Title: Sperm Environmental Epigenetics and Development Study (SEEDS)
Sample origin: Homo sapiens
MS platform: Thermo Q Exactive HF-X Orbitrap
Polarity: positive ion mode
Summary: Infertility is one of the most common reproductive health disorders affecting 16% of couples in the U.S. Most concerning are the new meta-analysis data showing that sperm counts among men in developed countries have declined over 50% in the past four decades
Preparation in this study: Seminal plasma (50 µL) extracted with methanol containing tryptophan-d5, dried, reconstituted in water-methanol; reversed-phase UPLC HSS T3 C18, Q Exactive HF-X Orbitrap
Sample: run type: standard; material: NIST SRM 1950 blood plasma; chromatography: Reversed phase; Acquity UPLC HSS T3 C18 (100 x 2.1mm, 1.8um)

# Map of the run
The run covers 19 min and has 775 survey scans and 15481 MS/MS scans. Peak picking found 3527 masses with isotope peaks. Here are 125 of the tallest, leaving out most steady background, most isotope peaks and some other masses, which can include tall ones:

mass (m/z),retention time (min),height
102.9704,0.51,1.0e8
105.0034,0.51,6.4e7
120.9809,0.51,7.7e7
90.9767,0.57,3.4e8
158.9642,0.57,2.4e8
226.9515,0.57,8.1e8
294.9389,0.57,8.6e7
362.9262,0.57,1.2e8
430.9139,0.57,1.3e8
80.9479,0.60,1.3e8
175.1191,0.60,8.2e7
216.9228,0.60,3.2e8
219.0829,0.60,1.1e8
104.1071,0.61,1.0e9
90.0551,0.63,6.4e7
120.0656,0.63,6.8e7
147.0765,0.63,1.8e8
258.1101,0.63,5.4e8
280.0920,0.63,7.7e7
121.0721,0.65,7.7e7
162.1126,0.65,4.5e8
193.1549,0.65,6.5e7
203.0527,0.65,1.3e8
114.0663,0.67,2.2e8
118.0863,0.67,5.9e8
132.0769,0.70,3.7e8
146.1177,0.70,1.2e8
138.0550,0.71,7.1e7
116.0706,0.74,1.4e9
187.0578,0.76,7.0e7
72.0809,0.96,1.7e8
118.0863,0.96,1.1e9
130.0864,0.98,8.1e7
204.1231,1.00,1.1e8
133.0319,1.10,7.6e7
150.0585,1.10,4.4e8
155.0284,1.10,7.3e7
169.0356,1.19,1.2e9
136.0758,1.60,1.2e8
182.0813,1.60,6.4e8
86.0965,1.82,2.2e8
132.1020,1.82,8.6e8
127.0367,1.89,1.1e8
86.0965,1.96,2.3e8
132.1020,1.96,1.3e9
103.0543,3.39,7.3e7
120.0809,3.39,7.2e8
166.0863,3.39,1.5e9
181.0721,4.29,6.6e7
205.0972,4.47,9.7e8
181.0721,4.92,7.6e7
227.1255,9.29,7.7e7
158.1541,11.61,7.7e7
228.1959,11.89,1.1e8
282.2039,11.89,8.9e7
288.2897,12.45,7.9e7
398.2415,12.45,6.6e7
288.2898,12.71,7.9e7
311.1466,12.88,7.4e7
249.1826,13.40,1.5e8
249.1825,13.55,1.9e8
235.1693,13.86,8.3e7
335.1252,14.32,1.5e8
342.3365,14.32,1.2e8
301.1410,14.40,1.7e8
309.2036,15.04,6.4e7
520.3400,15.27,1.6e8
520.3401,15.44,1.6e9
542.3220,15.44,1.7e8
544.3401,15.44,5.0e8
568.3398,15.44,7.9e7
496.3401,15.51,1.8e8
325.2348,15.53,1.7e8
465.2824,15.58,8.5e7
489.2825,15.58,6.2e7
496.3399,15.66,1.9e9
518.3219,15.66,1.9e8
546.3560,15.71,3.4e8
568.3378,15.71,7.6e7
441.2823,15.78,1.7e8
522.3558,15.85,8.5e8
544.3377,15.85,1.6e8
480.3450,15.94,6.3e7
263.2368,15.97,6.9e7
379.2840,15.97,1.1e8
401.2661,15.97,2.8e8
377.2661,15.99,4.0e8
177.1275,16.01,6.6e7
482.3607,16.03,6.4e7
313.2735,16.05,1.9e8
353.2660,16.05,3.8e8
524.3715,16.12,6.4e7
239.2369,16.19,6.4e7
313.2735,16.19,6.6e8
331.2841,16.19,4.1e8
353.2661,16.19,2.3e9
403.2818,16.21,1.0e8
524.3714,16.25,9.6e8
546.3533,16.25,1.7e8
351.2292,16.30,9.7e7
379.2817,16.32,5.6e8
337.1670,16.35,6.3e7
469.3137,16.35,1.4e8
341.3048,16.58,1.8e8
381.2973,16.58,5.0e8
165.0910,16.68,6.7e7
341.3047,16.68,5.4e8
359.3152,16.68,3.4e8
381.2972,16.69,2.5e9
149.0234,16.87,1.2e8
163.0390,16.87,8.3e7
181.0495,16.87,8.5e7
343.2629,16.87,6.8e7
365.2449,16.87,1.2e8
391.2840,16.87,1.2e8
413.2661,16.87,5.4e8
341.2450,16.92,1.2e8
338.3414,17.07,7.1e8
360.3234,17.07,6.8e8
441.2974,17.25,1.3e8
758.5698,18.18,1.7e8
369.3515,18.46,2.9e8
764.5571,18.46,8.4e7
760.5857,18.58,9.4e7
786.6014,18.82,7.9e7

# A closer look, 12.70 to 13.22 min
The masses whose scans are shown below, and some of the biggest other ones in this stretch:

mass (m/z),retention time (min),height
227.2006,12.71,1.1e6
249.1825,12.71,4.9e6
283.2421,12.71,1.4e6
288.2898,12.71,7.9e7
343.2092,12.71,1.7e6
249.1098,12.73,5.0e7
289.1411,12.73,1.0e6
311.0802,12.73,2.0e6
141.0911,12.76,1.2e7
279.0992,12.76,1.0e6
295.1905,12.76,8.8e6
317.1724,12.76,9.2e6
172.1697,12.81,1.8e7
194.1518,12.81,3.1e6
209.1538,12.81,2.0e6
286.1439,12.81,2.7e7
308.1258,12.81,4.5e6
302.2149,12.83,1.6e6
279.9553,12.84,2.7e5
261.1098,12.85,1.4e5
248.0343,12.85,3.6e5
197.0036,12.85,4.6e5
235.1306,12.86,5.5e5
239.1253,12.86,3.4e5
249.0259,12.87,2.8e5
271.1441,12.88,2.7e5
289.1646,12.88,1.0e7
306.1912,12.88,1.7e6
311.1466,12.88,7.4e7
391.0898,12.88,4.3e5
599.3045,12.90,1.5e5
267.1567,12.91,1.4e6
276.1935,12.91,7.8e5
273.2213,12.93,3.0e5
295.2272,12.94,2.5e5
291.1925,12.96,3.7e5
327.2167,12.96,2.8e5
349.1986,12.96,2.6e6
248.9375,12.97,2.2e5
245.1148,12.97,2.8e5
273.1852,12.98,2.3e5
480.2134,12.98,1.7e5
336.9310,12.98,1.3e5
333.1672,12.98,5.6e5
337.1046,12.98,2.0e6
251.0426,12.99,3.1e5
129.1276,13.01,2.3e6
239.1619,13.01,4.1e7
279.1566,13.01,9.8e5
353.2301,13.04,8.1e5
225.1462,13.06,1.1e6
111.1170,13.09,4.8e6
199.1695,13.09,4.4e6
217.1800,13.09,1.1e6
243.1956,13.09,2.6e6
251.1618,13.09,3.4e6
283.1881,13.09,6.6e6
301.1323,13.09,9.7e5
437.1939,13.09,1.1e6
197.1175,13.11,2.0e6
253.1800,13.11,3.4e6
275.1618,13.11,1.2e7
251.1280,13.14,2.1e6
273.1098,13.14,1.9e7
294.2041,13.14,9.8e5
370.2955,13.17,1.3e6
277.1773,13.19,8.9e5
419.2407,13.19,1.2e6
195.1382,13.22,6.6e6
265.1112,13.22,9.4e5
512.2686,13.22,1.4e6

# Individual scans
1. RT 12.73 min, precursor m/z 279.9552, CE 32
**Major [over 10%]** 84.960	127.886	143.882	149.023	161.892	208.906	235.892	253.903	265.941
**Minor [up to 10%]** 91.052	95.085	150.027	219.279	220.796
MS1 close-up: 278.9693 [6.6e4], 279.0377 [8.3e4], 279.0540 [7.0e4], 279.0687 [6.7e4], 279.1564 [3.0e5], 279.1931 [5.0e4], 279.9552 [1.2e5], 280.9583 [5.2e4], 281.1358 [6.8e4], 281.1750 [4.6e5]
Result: Likely inorganic or metal-containing ion.

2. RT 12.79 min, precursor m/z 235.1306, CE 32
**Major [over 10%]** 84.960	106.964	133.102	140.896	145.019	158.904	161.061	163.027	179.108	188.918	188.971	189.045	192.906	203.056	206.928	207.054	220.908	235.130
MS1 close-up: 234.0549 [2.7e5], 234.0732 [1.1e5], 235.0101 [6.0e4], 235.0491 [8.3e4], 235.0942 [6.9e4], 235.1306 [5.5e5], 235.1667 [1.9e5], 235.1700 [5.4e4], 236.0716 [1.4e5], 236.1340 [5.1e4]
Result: Best ion formula, uncertain: C12H20NaO3+. May be an in-source fragment.

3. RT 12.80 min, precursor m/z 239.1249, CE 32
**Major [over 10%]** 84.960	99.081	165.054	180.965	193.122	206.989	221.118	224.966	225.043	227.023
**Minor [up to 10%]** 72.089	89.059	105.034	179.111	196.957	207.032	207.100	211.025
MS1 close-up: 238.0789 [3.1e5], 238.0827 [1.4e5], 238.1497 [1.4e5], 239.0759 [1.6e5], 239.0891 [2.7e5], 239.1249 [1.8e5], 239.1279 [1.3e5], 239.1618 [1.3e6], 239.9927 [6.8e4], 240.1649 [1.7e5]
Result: Likely metal adduct ion. The spectrum may be mixed.

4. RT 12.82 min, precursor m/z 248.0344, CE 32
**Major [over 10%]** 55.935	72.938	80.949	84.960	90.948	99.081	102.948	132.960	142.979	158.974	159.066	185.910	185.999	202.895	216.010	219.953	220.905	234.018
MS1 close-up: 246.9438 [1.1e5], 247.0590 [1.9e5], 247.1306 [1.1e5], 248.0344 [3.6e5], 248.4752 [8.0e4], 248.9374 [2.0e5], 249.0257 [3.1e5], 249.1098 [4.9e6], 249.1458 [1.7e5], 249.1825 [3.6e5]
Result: Likely inorganic or metal-containing ion.

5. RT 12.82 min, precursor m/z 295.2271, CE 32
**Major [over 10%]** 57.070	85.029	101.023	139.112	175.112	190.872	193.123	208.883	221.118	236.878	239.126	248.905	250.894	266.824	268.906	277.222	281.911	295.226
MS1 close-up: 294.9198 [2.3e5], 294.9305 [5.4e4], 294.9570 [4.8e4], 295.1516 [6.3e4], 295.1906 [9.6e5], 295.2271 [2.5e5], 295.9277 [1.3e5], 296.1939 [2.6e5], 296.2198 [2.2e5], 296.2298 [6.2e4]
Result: Composition C18H31O3+; not identified further. A better scan would help confirm this. Much of the strong signal is not assigned to this ion. The spectrum may be mixed.

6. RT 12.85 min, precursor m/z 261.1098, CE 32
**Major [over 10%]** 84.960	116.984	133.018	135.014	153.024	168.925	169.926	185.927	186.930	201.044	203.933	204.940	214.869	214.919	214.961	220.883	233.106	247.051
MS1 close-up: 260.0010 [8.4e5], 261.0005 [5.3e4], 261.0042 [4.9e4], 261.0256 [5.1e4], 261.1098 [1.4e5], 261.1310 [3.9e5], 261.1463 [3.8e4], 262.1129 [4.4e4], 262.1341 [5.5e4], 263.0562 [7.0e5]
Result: Composition C13H18NaO4+; not identified further. Another ion of the same compound would help confirm this. The spectrum may be mixed.

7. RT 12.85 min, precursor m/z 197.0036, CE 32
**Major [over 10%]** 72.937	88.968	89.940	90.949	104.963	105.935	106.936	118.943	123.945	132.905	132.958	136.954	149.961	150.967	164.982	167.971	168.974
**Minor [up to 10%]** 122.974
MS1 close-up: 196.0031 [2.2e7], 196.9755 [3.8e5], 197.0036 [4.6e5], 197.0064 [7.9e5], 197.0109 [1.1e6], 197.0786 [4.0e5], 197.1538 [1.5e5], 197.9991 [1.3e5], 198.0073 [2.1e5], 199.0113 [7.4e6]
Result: Likely inorganic or metal-containing ion. The spectrum may be mixed.

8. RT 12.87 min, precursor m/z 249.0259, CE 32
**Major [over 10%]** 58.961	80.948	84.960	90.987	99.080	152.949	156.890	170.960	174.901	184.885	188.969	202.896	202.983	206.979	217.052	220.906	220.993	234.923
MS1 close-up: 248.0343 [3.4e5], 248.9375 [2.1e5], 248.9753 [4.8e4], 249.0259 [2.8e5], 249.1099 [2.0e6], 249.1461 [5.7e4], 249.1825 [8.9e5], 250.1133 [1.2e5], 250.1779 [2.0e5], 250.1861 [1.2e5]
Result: Likely inorganic or metal-containing ion. The spectrum may be mixed.

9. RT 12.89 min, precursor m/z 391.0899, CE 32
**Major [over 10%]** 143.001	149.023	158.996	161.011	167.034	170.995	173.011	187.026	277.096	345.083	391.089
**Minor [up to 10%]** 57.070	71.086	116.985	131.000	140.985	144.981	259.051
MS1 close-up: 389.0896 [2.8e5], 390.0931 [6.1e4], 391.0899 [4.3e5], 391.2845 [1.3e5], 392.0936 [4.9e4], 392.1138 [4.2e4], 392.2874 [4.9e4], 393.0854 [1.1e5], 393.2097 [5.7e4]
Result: Low-mass fragments fit 71.086 C5H11+, 57.070 C4H9+. Candidate ion formulas, none certain: C11H20N4NaO8S+ 0.11.

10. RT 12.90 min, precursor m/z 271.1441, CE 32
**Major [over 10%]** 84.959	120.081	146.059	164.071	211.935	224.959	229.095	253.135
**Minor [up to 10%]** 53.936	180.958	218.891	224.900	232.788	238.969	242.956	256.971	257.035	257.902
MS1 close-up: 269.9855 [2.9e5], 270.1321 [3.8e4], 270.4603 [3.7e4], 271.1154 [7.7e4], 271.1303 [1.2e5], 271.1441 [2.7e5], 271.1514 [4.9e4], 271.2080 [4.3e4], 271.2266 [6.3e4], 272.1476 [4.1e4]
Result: Best ion formula, uncertain: C16H19N2O2+. The spectrum may be mixed.

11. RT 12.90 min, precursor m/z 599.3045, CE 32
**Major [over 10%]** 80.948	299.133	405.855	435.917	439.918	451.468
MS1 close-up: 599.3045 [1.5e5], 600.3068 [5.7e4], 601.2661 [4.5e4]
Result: Composition C28H48NaO12+; not identified further. Another ion of the same compound would help confirm this. Much of the strong signal is not assigned to this ion.

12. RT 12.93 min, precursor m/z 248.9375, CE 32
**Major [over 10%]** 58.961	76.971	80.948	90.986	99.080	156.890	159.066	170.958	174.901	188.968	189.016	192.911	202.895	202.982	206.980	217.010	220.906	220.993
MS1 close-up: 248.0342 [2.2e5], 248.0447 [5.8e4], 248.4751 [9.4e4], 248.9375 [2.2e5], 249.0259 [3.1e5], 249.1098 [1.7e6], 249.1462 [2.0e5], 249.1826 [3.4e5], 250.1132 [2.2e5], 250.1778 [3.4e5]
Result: Likely inorganic or metal-containing ion. The spectrum may be mixed.

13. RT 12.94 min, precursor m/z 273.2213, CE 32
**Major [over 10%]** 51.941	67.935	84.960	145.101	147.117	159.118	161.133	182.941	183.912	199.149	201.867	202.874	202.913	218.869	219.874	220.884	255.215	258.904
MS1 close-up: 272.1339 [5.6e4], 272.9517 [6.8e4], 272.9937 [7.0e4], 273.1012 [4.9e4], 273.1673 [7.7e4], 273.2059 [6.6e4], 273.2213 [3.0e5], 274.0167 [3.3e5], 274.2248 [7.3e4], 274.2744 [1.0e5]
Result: Composition C19H29O+; not identified further. The spectrum may be mixed.

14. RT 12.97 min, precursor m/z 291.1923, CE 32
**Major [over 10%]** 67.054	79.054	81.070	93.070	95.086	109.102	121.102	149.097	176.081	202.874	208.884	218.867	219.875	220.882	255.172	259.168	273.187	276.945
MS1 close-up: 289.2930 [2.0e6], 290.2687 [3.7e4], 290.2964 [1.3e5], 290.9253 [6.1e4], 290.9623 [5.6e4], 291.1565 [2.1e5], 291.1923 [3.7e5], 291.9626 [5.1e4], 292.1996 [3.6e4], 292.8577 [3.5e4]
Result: Likely inorganic or metal-containing ion. A better scan would help confirm this.

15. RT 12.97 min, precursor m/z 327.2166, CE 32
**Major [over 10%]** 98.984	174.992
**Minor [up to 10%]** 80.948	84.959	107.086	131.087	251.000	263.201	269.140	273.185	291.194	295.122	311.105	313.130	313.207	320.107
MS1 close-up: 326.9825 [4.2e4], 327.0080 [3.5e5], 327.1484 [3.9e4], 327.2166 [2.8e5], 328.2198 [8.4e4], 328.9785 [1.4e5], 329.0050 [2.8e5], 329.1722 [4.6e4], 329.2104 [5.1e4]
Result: Best ion formula, uncertain: C18H31O5+. Another ion of the same compound would help confirm this. Much of the strong signal is not assigned to this ion. The spectrum may be mixed.

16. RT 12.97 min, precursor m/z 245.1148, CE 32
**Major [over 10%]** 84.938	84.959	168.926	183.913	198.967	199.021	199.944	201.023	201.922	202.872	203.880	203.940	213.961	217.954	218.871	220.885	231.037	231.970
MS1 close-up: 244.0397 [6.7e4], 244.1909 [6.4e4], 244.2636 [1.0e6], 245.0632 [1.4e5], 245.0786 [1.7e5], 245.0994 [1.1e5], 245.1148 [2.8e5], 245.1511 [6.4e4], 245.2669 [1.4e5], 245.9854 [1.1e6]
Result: Likely inorganic or metal-containing ion. The spectrum may be mixed.

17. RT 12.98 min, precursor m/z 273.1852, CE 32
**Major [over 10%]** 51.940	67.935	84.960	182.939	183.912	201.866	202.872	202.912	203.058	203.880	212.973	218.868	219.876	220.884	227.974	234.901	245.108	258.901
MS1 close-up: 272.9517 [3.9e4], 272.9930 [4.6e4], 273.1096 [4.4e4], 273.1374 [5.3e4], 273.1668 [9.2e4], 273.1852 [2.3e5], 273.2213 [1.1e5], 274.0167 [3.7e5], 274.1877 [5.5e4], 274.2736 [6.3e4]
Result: Best ion formula, uncertain: C18H25O2+. May be an in-source fragment. Much of the strong signal is not assigned to this ion. The spectrum may be mixed.

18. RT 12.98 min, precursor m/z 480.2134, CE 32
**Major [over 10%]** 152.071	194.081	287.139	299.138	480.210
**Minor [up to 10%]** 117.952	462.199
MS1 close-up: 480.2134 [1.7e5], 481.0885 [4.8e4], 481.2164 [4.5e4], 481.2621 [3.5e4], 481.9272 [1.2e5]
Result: Ion C26H30N3O6+, likely [M+H]+ of C26H29N3O6; structure open. Likely class: Tetrapyrroles and derivatives.
Fragment ions: 480.210 C26H30N3O6+ (precursor); 287.139 C16H19N2O3+; 194.081 C10H12NO3+; 152.071 C8H10NO2+
Possible structures for C26H29N3O6 [M+H]+ (probability): C=CC1=C(C)C(=Cc2[nH]c(Cc3[nH]c(C=O)c(C)c3CCC(=O)O)c(CCC(=O)O)c2C)NC1=O (0.22); C=CC1=C(C)C(=O)NC1=Cc1[nH]c(Cc2[nH]c(C=O)c(C)c2CCC(=O)O)c(CCC(=O)O)c1C (0.18); none of these (0.60)

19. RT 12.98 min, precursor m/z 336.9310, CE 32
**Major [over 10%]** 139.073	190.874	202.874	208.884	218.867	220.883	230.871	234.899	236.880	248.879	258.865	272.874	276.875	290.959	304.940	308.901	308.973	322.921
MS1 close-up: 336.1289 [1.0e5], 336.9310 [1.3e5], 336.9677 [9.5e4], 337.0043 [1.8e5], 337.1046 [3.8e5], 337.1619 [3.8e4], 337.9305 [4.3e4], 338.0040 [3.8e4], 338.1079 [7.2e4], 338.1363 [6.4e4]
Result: Likely inorganic or metal-containing ion. The spectrum may be mixed.

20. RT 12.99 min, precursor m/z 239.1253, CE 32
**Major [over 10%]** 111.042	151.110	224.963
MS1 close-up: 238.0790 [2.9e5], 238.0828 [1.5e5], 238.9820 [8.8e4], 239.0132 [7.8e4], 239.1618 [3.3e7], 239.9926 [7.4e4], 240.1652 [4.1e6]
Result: Best ion formula, uncertain: C11H20NaO4+. The spectrum may be mixed.
Fragment ions: 151.110 C8H16NaO+ loss of C3H4O3; 111.042 C4H8NaO2+

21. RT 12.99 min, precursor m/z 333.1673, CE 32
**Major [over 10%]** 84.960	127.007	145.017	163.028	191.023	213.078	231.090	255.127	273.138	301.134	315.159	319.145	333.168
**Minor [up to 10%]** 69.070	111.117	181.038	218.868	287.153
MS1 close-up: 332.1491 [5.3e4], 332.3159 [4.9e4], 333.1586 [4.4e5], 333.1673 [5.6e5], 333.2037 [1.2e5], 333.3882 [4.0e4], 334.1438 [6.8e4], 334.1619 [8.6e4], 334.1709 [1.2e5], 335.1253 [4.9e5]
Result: Low-mass fragments fit 111.117 C8H15+, 69.070 C5H9+. The spectrum may be mixed.

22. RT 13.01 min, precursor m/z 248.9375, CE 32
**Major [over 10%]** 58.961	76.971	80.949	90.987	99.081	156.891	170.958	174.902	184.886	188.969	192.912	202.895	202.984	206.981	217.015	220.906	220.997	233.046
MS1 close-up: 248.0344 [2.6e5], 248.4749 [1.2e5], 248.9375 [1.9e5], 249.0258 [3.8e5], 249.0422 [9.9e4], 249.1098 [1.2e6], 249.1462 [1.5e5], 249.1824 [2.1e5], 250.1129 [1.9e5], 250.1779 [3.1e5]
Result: Likely inorganic or metal-containing ion. The spectrum may be mixed.

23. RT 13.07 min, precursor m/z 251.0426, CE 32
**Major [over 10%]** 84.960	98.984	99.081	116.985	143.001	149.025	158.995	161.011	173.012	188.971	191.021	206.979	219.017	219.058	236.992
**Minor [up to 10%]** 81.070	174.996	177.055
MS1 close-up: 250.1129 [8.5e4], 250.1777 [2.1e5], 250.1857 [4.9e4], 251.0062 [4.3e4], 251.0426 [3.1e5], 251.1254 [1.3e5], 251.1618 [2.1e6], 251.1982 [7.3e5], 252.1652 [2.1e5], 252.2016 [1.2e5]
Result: Low-mass fragments fit 99.081 C6H11O+. The spectrum may be mixed.

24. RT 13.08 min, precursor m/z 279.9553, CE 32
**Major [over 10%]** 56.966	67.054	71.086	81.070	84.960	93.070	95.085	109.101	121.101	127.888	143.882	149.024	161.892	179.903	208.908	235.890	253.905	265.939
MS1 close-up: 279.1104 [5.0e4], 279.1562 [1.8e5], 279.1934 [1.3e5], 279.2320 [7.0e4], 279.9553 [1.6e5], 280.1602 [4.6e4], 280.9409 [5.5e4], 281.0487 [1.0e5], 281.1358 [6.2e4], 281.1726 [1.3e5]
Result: Likely inorganic or metal-containing ion. A better scan would help confirm this.

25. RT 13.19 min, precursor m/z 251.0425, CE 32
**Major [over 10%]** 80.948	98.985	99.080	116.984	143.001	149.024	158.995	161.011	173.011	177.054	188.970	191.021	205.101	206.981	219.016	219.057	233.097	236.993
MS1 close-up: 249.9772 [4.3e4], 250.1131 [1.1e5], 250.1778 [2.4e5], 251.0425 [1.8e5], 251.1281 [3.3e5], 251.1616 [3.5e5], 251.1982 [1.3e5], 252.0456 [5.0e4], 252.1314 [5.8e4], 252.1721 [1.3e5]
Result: Likely metal adduct ion. The spectrum may be mixed.

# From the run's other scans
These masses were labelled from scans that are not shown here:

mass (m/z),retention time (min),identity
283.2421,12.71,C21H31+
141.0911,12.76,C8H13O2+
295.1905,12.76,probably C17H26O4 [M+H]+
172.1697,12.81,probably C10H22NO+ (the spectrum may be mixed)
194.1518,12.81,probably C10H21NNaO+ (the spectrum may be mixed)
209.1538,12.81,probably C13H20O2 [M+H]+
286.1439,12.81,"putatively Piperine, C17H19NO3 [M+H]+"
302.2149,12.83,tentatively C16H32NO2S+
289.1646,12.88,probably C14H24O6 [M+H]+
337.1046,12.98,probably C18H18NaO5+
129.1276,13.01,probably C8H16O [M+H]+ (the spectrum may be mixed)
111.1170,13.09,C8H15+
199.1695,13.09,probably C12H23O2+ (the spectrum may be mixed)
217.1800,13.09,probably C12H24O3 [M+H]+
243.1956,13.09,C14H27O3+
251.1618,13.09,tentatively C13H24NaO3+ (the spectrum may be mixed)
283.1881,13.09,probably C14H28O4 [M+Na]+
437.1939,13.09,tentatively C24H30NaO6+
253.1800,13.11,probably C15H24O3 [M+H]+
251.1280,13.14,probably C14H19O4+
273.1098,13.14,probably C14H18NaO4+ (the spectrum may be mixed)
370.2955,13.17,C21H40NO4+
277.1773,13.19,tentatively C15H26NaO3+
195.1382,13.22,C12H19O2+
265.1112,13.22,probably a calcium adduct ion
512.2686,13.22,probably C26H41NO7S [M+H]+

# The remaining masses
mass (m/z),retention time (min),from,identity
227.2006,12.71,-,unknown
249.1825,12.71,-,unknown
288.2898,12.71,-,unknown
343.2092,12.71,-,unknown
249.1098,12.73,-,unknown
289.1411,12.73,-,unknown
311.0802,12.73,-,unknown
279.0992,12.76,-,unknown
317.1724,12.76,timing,probably [M+Na]+ of the molecule that gives 295.1905 (C17H26O4)
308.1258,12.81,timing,probably [M+Na]+ of the molecule that gives 286.1439 (putatively Piperine)
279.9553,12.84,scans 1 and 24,probably an inorganic or metal-containing ion
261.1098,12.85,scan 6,probably C13H18NaO4+ (the spectrum may be mixed)
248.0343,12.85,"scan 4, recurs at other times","probably an inorganic or metal-containing ion (perhaps background, or a peak's tail)"
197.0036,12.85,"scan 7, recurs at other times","probably an inorganic or metal-containing ion (perhaps background, or a peak's tail)"
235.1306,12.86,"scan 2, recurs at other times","tentatively C12H20NaO3+ (perhaps background, or a peak's tail)"
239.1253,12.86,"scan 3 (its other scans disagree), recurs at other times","probably a metal adduct ion (perhaps background, or a peak's tail)"
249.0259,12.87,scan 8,probably an inorganic or metal-containing ion
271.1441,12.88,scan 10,tentatively C16H19N2O2+ (the spectrum may be mixed)
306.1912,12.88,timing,probably [M+NH4]+ of the molecule that gives 289.1646 (C14H24O6)
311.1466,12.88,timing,probably [M+Na]+ of the molecule that gives 289.1646 (C14H24O6)
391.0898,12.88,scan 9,unknown
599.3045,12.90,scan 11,probably C28H48NaO12+ (the spectrum may be mixed)
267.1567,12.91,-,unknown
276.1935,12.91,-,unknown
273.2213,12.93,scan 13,probably C19H29O+ (the spectrum may be mixed)
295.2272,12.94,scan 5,probably C18H31O3+ (the spectrum may be mixed)
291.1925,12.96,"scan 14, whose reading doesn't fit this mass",unknown
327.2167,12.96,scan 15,tentatively C18H31O5+ (the spectrum may be mixed)
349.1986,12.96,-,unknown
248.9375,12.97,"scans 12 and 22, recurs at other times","probably an inorganic or metal-containing ion (perhaps background, or a peak's tail)"
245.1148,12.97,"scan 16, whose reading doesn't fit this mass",unknown
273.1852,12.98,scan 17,tentatively C18H25O2+ (the spectrum may be mixed)
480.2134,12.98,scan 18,probably C26H29N3O6 [M+H]+
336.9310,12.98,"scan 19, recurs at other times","probably an inorganic or metal-containing ion (perhaps background, or a peak's tail)"
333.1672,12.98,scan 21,unknown
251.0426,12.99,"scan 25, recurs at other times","probably a metal adduct ion (perhaps background, or a peak's tail)"
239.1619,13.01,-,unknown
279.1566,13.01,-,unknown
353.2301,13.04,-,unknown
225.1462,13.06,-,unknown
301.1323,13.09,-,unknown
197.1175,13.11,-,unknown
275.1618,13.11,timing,probably [M+Na]+ of the molecule that gives 253.1800 (C15H24O3)
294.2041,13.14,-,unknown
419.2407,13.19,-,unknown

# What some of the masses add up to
- At 12.76 min, 2 masses probably come from one molecule, C17H26O4: 295.1905 [M+H]+ and 317.1724 [M+Na]+.
- At 12.81 min, 2 masses probably come from one molecule, putatively Piperine (C17H19NO3): 286.1439 [M+H]+ and 308.1258 [M+Na]+.
- At 12.88 min, 3 masses probably come from one molecule, C14H24O6: 289.1646 [M+H]+, 311.1466 [M+Na]+ and 306.1912 [M+NH4]+.
- At 13.11 min, 2 masses probably come from one molecule, C15H24O3: 253.1800 [M+H]+ and 275.1618 [M+Na]+.